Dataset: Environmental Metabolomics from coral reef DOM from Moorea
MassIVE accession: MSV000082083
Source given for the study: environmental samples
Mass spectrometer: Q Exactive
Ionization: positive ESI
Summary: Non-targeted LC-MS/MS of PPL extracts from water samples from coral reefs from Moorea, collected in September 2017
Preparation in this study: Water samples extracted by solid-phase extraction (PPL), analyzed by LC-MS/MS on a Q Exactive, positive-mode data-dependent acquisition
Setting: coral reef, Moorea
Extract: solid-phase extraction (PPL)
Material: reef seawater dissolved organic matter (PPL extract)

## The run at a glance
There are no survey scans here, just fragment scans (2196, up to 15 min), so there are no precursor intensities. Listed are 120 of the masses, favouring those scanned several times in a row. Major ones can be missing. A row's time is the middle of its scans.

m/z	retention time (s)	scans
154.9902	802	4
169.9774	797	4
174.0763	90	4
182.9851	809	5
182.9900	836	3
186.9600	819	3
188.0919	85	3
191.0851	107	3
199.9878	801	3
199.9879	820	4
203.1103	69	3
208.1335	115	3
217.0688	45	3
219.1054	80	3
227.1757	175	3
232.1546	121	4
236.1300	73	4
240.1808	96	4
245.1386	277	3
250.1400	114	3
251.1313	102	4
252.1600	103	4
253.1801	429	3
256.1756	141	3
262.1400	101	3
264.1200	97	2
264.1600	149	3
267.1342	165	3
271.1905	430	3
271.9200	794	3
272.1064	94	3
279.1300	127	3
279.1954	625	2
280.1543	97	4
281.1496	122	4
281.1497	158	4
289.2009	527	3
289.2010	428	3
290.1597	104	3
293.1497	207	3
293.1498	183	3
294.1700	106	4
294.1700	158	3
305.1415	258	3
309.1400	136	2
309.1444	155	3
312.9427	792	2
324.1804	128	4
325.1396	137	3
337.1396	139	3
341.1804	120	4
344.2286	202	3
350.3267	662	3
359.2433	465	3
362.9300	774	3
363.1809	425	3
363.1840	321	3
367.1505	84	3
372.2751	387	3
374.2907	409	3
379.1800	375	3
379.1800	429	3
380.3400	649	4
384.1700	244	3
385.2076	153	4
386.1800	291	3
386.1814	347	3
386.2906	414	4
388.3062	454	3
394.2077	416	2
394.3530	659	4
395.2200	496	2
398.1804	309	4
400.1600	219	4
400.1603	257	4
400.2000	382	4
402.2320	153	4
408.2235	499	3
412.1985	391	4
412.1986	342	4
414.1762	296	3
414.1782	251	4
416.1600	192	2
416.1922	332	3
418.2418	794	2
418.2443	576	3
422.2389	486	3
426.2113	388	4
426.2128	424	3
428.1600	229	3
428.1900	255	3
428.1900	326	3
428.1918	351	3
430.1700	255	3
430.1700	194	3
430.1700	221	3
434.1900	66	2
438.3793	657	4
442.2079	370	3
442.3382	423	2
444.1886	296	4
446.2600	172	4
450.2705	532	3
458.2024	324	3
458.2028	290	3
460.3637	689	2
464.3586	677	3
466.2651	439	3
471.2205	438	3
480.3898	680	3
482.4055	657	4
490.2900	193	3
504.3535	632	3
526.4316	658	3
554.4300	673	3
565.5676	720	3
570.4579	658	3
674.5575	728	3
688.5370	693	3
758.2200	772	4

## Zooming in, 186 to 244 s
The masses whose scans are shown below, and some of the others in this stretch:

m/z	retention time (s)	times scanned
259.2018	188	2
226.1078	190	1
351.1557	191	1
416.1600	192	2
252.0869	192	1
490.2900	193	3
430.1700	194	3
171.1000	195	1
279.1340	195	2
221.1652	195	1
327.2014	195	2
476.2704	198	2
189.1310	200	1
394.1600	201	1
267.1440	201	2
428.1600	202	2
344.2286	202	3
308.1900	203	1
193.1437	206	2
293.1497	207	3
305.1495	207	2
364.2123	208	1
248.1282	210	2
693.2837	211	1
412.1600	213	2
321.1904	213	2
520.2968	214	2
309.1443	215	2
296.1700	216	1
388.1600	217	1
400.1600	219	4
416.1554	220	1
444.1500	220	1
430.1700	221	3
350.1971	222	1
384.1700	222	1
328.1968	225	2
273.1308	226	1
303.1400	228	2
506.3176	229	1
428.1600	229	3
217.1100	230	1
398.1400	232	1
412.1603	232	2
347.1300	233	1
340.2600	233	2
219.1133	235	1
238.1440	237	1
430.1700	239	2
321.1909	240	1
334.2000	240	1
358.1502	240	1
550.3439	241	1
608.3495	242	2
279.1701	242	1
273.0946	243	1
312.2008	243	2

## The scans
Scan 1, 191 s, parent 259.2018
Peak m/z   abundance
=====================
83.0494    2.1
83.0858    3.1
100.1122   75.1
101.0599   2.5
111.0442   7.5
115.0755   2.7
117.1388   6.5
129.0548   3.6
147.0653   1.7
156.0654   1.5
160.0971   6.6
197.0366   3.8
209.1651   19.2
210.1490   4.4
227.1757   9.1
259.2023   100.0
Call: Ion C13H27N2O3+, likely [M+H]+ of C13H26N2O3; structure open. Class: Fatty Acyls.
Ranked candidates for C13H26N2O3 [M+H]+: methyl 6-(6-aminohexylamino)-6-oxohexanoate, COC(=O)CCCCC(=O)NCCCCCCN (0.45) | 7-(6-aminohexylamino)-7-oxoheptanoic acid, NCCCCCCNC(=O)CCCCCC(=O)O (0.18) | something else (0.37)
Peak assignments: 83.0858 C6H11+ | 100.1122 C6H14N+ | 111.0442 C6H7O2+ | 117.1388 C6H17N2+ | 129.0548 C6H9O3+ | 160.0971 C7H14NO3+ (loss of C6H13N) | 209.1651 C12H21N2O+ | 210.1490 C12H20NO2+ | 227.1757 C12H23N2O2+ (loss of CH4O) | 259.2023 C13H27N2O3+ (precursor)

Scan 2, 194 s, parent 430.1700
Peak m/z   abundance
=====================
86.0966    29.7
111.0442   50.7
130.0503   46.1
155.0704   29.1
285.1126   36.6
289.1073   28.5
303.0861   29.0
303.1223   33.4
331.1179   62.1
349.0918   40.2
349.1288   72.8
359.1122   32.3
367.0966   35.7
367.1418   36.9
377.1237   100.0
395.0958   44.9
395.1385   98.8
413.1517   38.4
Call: Ion formula C19H28NO10+; adduct and structure open.
Peak assignments: 111.0442 C6H7O2+ | 155.0704 C8H11O3+ | 285.1126 C17H17O4+ | 289.1073 C16H17O5+ | 303.0861 C16H15O6+ | 303.1223 C17H19O5+ | 331.1179 C18H19O6+ | 349.0918 C17H17O8+ | 349.1288 C18H21O7+ | 359.1122 C19H19O7+ | 377.1237 C19H21O8+ (loss of 2 H2O + NH3)

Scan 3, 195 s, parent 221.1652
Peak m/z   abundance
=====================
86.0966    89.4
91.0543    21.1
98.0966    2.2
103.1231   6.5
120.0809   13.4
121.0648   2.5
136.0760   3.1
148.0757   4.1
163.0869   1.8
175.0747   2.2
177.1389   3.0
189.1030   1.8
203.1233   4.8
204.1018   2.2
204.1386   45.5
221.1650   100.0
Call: Ion C13H21N2O+, likely [M+H]+ of C13H20N2O; structure open.
Ranked candidates for C13H20N2O [M+H]+: N-(5-aminopentyl)-2-phenylacetamide, NCCCCCNC(=O)Cc1ccccc1 (in silico) (0.23) | something else (0.77)
Peak assignments: 86.0966 C5H12N+ | 91.0543 C7H7+ | 103.1231 C5H15N2+ | 120.0809 C8H10N+ | 148.0757 C9H10NO+ (loss of C4H11N) | 204.1386 C13H18NO+ (loss of NH3) | 221.1650 C13H21N2O+ (precursor)

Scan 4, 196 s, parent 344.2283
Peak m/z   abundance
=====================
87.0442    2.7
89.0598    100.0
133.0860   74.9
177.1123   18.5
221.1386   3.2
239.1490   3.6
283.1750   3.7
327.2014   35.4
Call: heptaethylene glycol, OCCOCCOCCOCCOCCOCCOCCO; C14H30O8, [M+NH4]+. No standard was run. Class: Organooxygen compounds.
Ranked candidates for C14H30O8 [M+NH4]+: heptaethylene glycol, OCCOCCOCCOCCOCCOCCOCCO (0.96) | something else (0.04)
Peak assignments: 89.0598 C4H9O2+ | 133.0860 C6H13O3+ | 177.1123 C8H17O4+ | 327.2014 C14H31O8+ (loss of NH3)

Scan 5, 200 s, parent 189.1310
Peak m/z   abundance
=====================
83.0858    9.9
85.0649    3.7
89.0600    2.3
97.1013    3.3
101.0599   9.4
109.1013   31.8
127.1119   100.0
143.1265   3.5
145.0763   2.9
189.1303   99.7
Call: Ion formula C10H21OS+; adduct and structure open.
Ranked candidates for C10H21OS [M]+: CC(=O)CCCCCC[S+](C)C (in silico) (0.11) | something else (0.89)
Peak assignments: 83.0858 C6H11+ | 109.1013 C8H13+ | 127.1119 C8H15O+ (loss of C2H6S) | 189.1303 C10H21OS+ (precursor)

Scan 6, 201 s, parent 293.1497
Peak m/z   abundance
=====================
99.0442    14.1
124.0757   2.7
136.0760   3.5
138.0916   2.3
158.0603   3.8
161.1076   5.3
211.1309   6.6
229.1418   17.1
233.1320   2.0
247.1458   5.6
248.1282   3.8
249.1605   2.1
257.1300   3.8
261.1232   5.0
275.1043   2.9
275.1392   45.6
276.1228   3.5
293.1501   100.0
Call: Ion formula C15H21N2O4+; adduct and structure open.
Peak assignments: 99.0442 C5H7O2+ | 124.0757 C7H10NO+ | 136.0760 C8H10NO+ | 138.0916 C8H12NO+ | 158.0603 C10H8NO+ | 161.1076 C10H13N2+ | 248.1282 C14H18NO3+ (loss of CH3NO) | 249.1605 C14H21N2O2+ (loss of CO2) | 261.1232 C14H17N2O3+ (loss of CH4O) | 275.1392 C15H19N2O3+ (loss of H2O) | 276.1228 C15H18NO4+ (loss of NH3) | 293.1501 C15H21N2O4+ (precursor)

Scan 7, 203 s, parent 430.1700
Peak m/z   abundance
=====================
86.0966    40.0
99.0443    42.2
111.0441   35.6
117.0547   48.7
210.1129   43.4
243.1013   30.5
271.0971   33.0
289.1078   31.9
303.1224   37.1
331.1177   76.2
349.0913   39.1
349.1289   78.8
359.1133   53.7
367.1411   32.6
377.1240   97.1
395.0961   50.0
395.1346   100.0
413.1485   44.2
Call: Ion formula C19H28NO10+; adduct and structure open.
Peak assignments: 99.0443 C5H7O2+ | 111.0441 C6H7O2+ | 117.0547 C5H9O3+ | 210.1129 C11H16NO3+ | 271.0971 C16H15O4+ | 289.1078 C16H17O5+ | 303.1224 C17H19O5+ | 331.1177 C18H19O6+ | 349.0913 C17H17O8+ | 349.1289 C18H21O7+ | 359.1133 C19H19O7+ | 377.1240 C19H21O8+ (loss of 2 H2O + NH3) | 395.1346 C19H23O9+ (loss of H2O + NH3)

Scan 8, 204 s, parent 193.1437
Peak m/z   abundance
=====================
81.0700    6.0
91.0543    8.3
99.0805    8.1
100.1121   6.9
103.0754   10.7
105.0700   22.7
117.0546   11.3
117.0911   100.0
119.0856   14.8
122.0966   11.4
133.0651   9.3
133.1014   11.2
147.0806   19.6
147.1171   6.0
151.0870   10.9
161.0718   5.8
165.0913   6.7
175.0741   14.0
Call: Ion C9H21O4+, likely [M+H]+ of C9H20O4; structure open.
Peak assignments: 81.0700 C6H9+ | 91.0543 C7H7+ | 99.0805 C6H11O+ | 103.0754 C5H11O2+ (loss of C4H10O2) | 105.0700 C8H9+ | 117.0911 C6H13O2+ (loss of C3H8O2)

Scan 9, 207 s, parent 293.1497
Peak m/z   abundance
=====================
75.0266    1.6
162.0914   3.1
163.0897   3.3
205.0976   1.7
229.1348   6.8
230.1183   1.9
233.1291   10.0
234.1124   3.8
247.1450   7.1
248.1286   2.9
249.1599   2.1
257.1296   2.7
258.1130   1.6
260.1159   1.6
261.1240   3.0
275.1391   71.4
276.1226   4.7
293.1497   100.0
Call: Ion formula C15H21N2O4+; adduct and structure open.
Peak assignments: 162.0914 C10H12NO+ | 229.1348 C14H17N2O+ (loss of CH2O2 + H2O) | 233.1291 C13H17N2O2+ (loss of C2H4O2) | 234.1124 C13H16NO3+ (loss of C2H5NO) | 247.1450 C14H19N2O2+ (loss of CH2O2) | 248.1286 C14H18NO3+ (loss of CH3NO) | 261.1240 C14H17N2O3+ (loss of CH4O) | 275.1391 C15H19N2O3+ (loss of H2O) | 276.1226 C15H18NO4+ (loss of NH3) | 293.1497 C15H21N2O4+ (precursor)

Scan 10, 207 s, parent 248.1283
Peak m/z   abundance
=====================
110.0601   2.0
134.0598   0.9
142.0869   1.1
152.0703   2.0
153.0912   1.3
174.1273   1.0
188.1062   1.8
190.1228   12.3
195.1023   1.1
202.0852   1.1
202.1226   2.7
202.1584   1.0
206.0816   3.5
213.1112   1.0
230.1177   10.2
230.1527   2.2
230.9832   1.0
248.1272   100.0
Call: Ion formula C14H18NO3+; adduct and structure open.
Ranked candidates for C14H17NO3 [M+H]+: O=C1CC2CCCCC23C2=CC(O)OC2=CCN13 (0.16) | something else (0.84)
Peak assignments: 110.0601 C6H8NO+ | 134.0598 C8H8NO+ | 142.0869 C7H12NO2+ | 152.0703 C8H10NO2+ (loss of C6H8O) | 153.0912 C9H13O2+ (loss of C5H5NO) | 174.1273 C12H16N+ (loss of C2H2O3) | 190.1228 C12H16NO+ (loss of C2H2O2) | 195.1023 C11H15O3+ (loss of C3H3N) | 202.1226 C13H16NO+ (loss of CH2O2) | 206.0816 C11H12NO3+ (loss of C3H6) | 230.1177 C14H16NO2+ (loss of H2O) | 248.1272 C14H18NO3+ (precursor)

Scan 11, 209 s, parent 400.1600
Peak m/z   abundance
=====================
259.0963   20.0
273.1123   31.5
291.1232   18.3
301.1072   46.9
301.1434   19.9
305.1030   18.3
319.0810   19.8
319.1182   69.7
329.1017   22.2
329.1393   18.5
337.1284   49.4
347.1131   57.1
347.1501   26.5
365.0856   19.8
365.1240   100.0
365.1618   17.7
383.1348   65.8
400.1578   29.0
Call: Ion C18H26NO9+, likely [M+NH4]+ of C18H22O9; structure open.
Peak assignments: 259.0963 C15H15O4+ | 273.1123 C16H17O4+ | 291.1232 C16H19O5+ | 301.1072 C17H17O5+ | 305.1030 C16H17O6+ | 319.0810 C16H15O7+ | 319.1182 C17H19O6+ | 329.1017 C18H17O6+ | 337.1284 C17H21O7+ (loss of CH5NO2) | 347.1131 C18H19O7+ (loss of 2 H2O + NH3) | 365.1240 C18H21O8+ (loss of H2O + NH3) | 383.1348 C18H23O9+ (loss of NH3) | 400.1578 C18H26NO9+ (precursor)

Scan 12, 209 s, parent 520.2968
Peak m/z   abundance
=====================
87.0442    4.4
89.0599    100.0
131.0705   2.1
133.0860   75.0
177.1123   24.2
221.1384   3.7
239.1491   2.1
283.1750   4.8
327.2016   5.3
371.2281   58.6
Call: Ion C21H46NO13+, likely [M+NH4]+ of C21H42O13; structure open.
Ranked candidates for C21H42O13 [M+NH4]+: OCCOCCOCCOCCOCCOCCOCCOCCOC1OCC(O)C(O)C1O (in silico) (0.10) | OCCOCCOCCOCCOCCOCCOCCOCCOC1OC(CO)C(O)C1O (in silico) (0.05) | something else (0.85)
Peak assignments: 87.0442 C4H7O2+ | 89.0599 C4H9O2+ | 133.0860 C6H13O3+ | 177.1123 C8H17O4+ | 283.1750 C12H27O7+ | 327.2016 C14H31O8+ | 371.2281 C16H35O9+

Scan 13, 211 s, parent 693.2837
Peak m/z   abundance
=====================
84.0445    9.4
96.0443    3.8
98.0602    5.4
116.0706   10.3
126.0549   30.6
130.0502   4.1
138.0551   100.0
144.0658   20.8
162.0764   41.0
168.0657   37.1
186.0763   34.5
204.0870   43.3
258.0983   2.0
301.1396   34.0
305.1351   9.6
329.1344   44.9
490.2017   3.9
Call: Level 3: related to the [M+H]+ ion of (NAG)(anNAM)-Ae, CC(=O)NC1C(OC2C3COC(O3)C(NC(C)=O)C2OC(C)C(=O)NC(C)C(=O)NC(CCC(=O)O)C(=O)O)OC(CO)C(O)C1O, with +CH2 (+14.0157 Da). Ion C28H45N4O16+, neutral C28H44N4O16. Likely change: one more CH2 (methylated form or homolog).
Peak assignments: 84.0445 C4H6NO+ | 96.0443 C5H6NO+ | 98.0602 C5H8NO+ | 116.0706 C5H10NO2+ | 126.0549 C6H8NO2+ | 130.0502 C5H8NO3+ | 138.0551 C7H8NO2+ | 144.0658 C6H10NO3+ | 162.0764 C6H12NO4+ | 168.0657 C8H10NO3+ | 186.0763 C8H12NO4+ | 204.0870 C8H14NO5+ | 258.0983 C11H16NO6+ | 301.1396 C13H21N2O6+ | 305.1351 C12H21N2O7+ | 329.1344 C14H21N2O7+

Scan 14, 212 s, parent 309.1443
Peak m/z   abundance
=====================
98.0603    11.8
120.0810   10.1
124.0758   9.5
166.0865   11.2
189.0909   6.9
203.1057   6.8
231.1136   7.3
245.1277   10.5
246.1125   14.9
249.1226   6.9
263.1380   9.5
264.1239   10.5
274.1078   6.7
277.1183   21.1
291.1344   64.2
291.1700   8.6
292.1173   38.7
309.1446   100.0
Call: Ion formula C15H21N2O5+; adduct and structure open.
Peak assignments: 98.0603 C5H8NO+ | 120.0810 C8H10N+ | 124.0758 C7H10NO+ | 166.0865 C9H12NO2+ | 189.0909 C12H13O2+ | 231.1136 C13H15N2O2+ (loss of C2H6O3) | 246.1125 C14H16NO3+ (loss of CH5NO2) | 264.1239 C14H18NO4+ (loss of CH3NO) | 274.1078 C15H16NO4+ (loss of H2O + NH3) | 277.1183 C14H17N2O4+ (loss of CH4O) | 291.1344 C15H19N2O4+ (loss of H2O) | 292.1173 C15H18NO5+ (loss of NH3) | 309.1446 C15H21N2O5+ (precursor)

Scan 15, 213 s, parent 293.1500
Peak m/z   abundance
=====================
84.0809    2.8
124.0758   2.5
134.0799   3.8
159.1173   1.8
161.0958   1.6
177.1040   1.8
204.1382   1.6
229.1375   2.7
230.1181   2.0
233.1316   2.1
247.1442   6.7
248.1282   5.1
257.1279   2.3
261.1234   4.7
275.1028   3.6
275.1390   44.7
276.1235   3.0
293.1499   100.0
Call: Ion formula C15H21N2O4+; adduct and structure open.
Peak assignments: 84.0809 C5H10N+ | 124.0758 C7H10NO+ | 159.1173 C12H15+ | 230.1181 C14H16NO2+ (loss of CH5NO2) | 247.1442 C14H19N2O2+ (loss of CH2O2) | 248.1282 C14H18NO3+ (loss of CH3NO) | 257.1279 C15H17N2O2+ (loss of 2 H2O) | 261.1234 C14H17N2O3+ (loss of CH4O) | 275.1390 C15H19N2O3+ (loss of H2O) | 276.1235 C15H18NO4+ (loss of NH3) | 293.1499 C15H21N2O4+ (precursor)

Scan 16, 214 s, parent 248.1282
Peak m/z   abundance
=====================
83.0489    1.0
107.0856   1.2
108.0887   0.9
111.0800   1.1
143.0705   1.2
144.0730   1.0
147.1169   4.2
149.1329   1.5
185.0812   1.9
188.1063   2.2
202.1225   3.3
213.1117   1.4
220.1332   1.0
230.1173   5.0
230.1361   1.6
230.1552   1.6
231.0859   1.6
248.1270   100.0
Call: Ion formula C14H18NO3+; adduct and structure open.
Peak assignments: 83.0489 C5H7O+ | 107.0856 C8H11+ | 111.0800 C7H11O+ | 143.0705 C7H11O3+ | 147.1169 C11H15+ | 149.1329 C11H17+ (loss of C3HNO3) | 188.1063 C12H14NO+ (loss of C2H4O2) | 202.1225 C13H16NO+ (loss of CH2O2) | 220.1332 C13H18NO2+ (loss of CO) | 230.1173 C14H16NO2+ (loss of H2O) | 248.1270 C14H18NO3+ (precursor)

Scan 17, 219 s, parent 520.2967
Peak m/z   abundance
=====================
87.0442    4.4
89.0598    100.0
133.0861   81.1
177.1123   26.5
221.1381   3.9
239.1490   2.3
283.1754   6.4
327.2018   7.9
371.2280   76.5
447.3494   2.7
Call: Ion C21H46NO13+, likely [M+NH4]+ of C21H42O13; structure open.
Ranked candidates for C21H42O13 [M+NH4]+: OCCOCCOCCOCCOCCOCCOCCOCCOC1OCC(O)C(O)C1O (in silico) (0.10) | OCCOCCOCCOCCOCCOCCOCCOCCOC1OC(CO)C(O)C1O (in silico) (0.05) | something else (0.85)
Peak assignments: 87.0442 C4H7O2+ | 89.0598 C4H9O2+ | 133.0861 C6H13O3+ | 177.1123 C8H17O4+ | 283.1754 C12H27O7+ | 327.2018 C14H31O8+ | 371.2280 C16H35O9+

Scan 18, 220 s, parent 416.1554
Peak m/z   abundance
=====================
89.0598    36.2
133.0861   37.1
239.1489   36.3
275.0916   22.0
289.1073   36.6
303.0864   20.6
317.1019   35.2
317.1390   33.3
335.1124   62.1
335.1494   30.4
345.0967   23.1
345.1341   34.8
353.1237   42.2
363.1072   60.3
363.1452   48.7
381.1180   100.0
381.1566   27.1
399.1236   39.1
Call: Ion C18H26NO10+, likely [M+NH4]+ of C18H22O10; structure open.
Peak assignments: 89.0598 C4H9O2+ | 133.0861 C6H13O3+ | 275.0916 C15H15O5+ | 289.1073 C16H17O5+ | 303.0864 C16H15O6+ | 317.1019 C17H17O6+ | 335.1124 C17H19O7+ | 345.0967 C18H17O7+ | 353.1237 C17H21O8+ (loss of CH5NO2) | 363.1072 C18H19O8+ (loss of 2 H2O + NH3) | 381.1180 C18H21O9+ (loss of H2O + NH3)

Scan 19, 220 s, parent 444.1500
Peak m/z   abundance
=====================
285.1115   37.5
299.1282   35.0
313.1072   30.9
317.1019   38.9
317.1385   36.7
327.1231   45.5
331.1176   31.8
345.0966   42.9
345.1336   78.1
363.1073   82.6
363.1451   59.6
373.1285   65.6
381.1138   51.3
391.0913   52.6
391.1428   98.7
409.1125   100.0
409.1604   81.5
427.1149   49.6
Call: Ion formula C19H26NO11+; adduct and structure open.
Peak assignments: 285.1115 C17H17O4+ | 299.1282 C18H19O4+ | 313.1072 C18H17O5+ | 317.1019 C17H17O6+ | 317.1385 C18H21O5+ | 331.1176 C18H19O6+ | 345.0966 C18H17O7+ | 363.1073 C18H19O8+ | 409.1125 C19H21O10+ (loss of H2O + NH3)

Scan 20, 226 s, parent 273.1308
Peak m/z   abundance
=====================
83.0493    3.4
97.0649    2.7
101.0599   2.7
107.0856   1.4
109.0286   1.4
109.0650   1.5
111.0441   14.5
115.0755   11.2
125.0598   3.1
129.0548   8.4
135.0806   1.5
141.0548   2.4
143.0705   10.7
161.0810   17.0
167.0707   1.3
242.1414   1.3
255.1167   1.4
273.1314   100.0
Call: Ion C11H22NaO6+, likely [M+Na]+ of C11H22O6; structure open. This ion alone may not settle the call.
Peak assignments: 83.0493 C5H7O+ | 97.0649 C6H9O+ | 101.0599 C5H9O2+ | 107.0856 C8H11+ | 109.0286 C6H5O2+ | 109.0650 C7H9O+ | 111.0441 C6H7O2+ | 115.0755 C6H11O2+ | 125.0598 C7H9O2+ | 129.0548 C6H9O3+ | 135.0806 C9H11O+ | 141.0548 C7H9O3+ | 143.0705 C7H11O3+ | 161.0810 C7H13O4+ | 167.0707 C9H11O3+ | 273.1314 C11H22NaO6+ (precursor)

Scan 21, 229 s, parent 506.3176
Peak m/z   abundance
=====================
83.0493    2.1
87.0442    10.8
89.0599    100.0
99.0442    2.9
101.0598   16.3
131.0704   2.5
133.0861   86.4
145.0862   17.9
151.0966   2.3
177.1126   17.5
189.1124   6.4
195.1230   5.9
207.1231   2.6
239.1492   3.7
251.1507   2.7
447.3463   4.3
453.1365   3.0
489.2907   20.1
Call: Level 3: related to the [M+NH4]+ ion of undecaethylene glycol, OCCOCCOCCOCCOCCOCCOCCOCCOCCOCCOCCO, with -CH2 (-14.0157 Da). Formula C21H44O12, [M+NH4]+. The scaffold is a hypothesis.
Peak assignments: 87.0442 C4H7O2+ | 89.0599 C4H9O2+ | 131.0704 C6H11O3+ | 133.0861 C6H13O3+ | 177.1126 C8H17O4+ | 207.1231 C9H19O5+ | 489.2907 C21H45O12+ (loss of NH3)

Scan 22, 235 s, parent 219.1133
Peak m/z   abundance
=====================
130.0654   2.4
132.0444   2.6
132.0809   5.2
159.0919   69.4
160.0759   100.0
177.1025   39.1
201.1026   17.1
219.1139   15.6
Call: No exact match. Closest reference: C5:0 Serotonin, CCCCC(=O)NCCc1c[nH]c2ccc(O)cc12 ([M+H]+ 261.1598), shifted by -42.0470 (-C3H6). That gives C12H14N2O2 ([M+H]+).
Peak assignments: 132.0444 C8H6NO+ (loss of C4H9NO) | 132.0809 C9H10N+ (loss of C3H5NO2) | 159.0919 C10H11N2+ (loss of C2H4O2) | 160.0759 C10H10NO+ (loss of C2H5NO) | 177.1025 C10H13N2O+ (loss of C2H2O) | 201.1026 C12H13N2O+ (loss of H2O) | 219.1139 C12H15N2O2+ (precursor)

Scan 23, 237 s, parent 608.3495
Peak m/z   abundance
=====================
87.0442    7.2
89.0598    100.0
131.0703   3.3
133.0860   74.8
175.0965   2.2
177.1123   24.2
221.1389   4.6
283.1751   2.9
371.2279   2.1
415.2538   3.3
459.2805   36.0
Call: Ion C25H54NO15+, likely [M+NH4]+ of C25H50O15; structure open.
Ranked candidates for C25H50O15 [M+NH4]+: OCCOCCOCCOCCOCCOCCOCCOCCOCCOCCOC1OCC(O)C(O)C1O (in silico) (0.13) | OCCOCCOCCOCCOCCOCCOCCOCCOCCOCCOC1OC(CO)C(O)C1O (in silico) (0.06) | O=C(O)OCCOCCOCCOCCOCCOCCOCCOCCOCCOCCOCCOCCO (0.04) | something else (0.77)
Peak assignments: 87.0442 C4H7O2+ | 89.0598 C4H9O2+ | 133.0860 C6H13O3+ | 177.1123 C8H17O4+ | 221.1389 C10H21O5+ | 459.2805 C20H43O11+

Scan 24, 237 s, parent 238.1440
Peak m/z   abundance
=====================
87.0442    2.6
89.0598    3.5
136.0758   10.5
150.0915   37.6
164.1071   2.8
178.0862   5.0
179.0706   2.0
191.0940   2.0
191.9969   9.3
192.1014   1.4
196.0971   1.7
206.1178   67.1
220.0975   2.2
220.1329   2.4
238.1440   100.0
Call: Ion formula C13H20NO3+; adduct and structure open.
Peak assignments: 136.0758 C8H10NO+ | 150.0915 C9H12NO+ (loss of C4H8O2) | 164.1071 C10H14NO+ (loss of C3H6O2) | 178.0862 C10H12NO2+ (loss of C3H8O) | 206.1178 C12H16NO2+ (loss of CH4O) | 238.1440 C13H20NO3+ (precursor)

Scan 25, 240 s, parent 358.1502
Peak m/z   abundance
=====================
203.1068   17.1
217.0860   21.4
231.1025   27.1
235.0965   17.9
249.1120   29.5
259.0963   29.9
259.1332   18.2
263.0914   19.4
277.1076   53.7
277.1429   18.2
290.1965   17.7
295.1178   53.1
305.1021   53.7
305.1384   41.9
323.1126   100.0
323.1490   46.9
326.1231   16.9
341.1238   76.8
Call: Ion formula C16H24NO8+; adduct and structure open.
Peak assignments: 203.1068 C13H15O2+ | 217.0860 C13H13O3+ | 231.1025 C14H15O3+ | 235.0965 C13H15O4+ | 249.1120 C14H17O4+ | 259.0963 C15H15O4+ | 263.0914 C14H15O5+ | 277.1076 C15H17O5+ | 295.1178 C15H19O6+ (loss of CH5NO2) | 305.1021 C16H17O6+ (loss of 2 H2O + NH3) | 323.1126 C16H19O7+ (loss of H2O + NH3) | 326.1231 C15H20NO7+ (loss of CH4O) | 341.1238 C16H21O8+ (loss of NH3)

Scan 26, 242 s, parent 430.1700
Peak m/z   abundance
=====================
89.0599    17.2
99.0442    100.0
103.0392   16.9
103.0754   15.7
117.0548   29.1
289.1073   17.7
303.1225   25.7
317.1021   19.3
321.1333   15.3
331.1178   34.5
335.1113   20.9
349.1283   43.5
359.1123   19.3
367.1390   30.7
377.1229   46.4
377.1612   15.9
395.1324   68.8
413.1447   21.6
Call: Ion C19H28NO10+, likely [M+NH4]+ of C19H24O10; structure open.
Peak assignments: 89.0599 C4H9O2+ | 99.0442 C5H7O2+ | 103.0392 C4H7O3+ | 103.0754 C5H11O2+ | 117.0548 C5H9O3+ | 289.1073 C16H17O5+ | 303.1225 C17H19O5+ | 317.1021 C17H17O6+ | 321.1333 C17H21O6+ | 331.1178 C18H19O6+ | 349.1283 C18H21O7+ | 359.1123 C19H19O7+ | 367.1390 C18H23O8+ (loss of CH5NO2) | 377.1229 C19H21O8+ (loss of 2 H2O + NH3) | 413.1447 C19H25O10+ (loss of NH3)

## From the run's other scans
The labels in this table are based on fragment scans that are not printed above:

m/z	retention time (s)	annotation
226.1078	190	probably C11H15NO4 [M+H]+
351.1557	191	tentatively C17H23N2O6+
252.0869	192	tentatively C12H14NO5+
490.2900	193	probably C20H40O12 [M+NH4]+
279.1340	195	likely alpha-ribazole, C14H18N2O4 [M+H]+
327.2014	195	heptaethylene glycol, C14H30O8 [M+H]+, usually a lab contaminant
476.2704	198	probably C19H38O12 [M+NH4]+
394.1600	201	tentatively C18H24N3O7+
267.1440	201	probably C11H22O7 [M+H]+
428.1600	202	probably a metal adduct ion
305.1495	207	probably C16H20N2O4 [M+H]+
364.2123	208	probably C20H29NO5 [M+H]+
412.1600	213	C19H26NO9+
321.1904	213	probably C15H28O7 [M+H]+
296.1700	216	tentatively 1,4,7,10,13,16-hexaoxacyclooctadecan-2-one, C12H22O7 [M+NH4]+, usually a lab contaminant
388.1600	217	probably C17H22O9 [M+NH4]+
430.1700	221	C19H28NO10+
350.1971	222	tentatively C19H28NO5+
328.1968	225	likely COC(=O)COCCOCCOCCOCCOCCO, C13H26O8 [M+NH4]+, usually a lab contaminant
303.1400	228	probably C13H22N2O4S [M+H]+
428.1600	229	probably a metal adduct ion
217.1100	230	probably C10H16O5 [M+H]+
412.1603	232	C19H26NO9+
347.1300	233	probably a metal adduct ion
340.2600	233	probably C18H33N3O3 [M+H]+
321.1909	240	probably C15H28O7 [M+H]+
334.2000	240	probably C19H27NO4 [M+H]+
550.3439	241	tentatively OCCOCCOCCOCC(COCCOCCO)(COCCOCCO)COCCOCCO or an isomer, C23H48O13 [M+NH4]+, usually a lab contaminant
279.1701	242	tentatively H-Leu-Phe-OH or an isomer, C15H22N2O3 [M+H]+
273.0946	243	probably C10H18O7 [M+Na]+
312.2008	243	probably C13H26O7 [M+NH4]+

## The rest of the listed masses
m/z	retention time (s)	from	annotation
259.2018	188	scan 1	probably C13H26N2O3 [M+H]+
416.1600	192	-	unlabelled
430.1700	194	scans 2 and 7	C19H28NO10+
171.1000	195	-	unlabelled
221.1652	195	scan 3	probably C13H20N2O [M+H]+
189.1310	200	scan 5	C10H21OS+
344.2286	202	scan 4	heptaethylene glycol, C14H30O8 [M+NH4]+, usually a lab contaminant
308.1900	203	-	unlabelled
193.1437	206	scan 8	probably C9H20O4 [M+H]+
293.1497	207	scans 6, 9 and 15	C15H21N2O4+
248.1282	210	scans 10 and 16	C14H18NO3+
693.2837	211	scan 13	probably C28H44N4O16 [M+H]+
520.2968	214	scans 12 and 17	probably C21H42O13 [M+NH4]+
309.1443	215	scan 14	C15H21N2O5+
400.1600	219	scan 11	probably C18H22O9 [M+NH4]+
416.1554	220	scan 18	probably C18H22O10 [M+NH4]+
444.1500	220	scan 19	C19H26NO11+
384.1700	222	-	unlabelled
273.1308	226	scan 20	probably C11H22O6 [M+Na]+
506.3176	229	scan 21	probably C21H44O12 [M+NH4]+, in a PEG-type series, so probably a contaminant
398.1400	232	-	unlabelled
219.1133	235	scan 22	probably C12H14N2O2 [M+H]+
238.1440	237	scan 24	C13H20NO3+
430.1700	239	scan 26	probably C19H24O10 [M+NH4]+
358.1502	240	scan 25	C16H24NO8+
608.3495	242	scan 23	probably C25H50O15 [M+NH4]+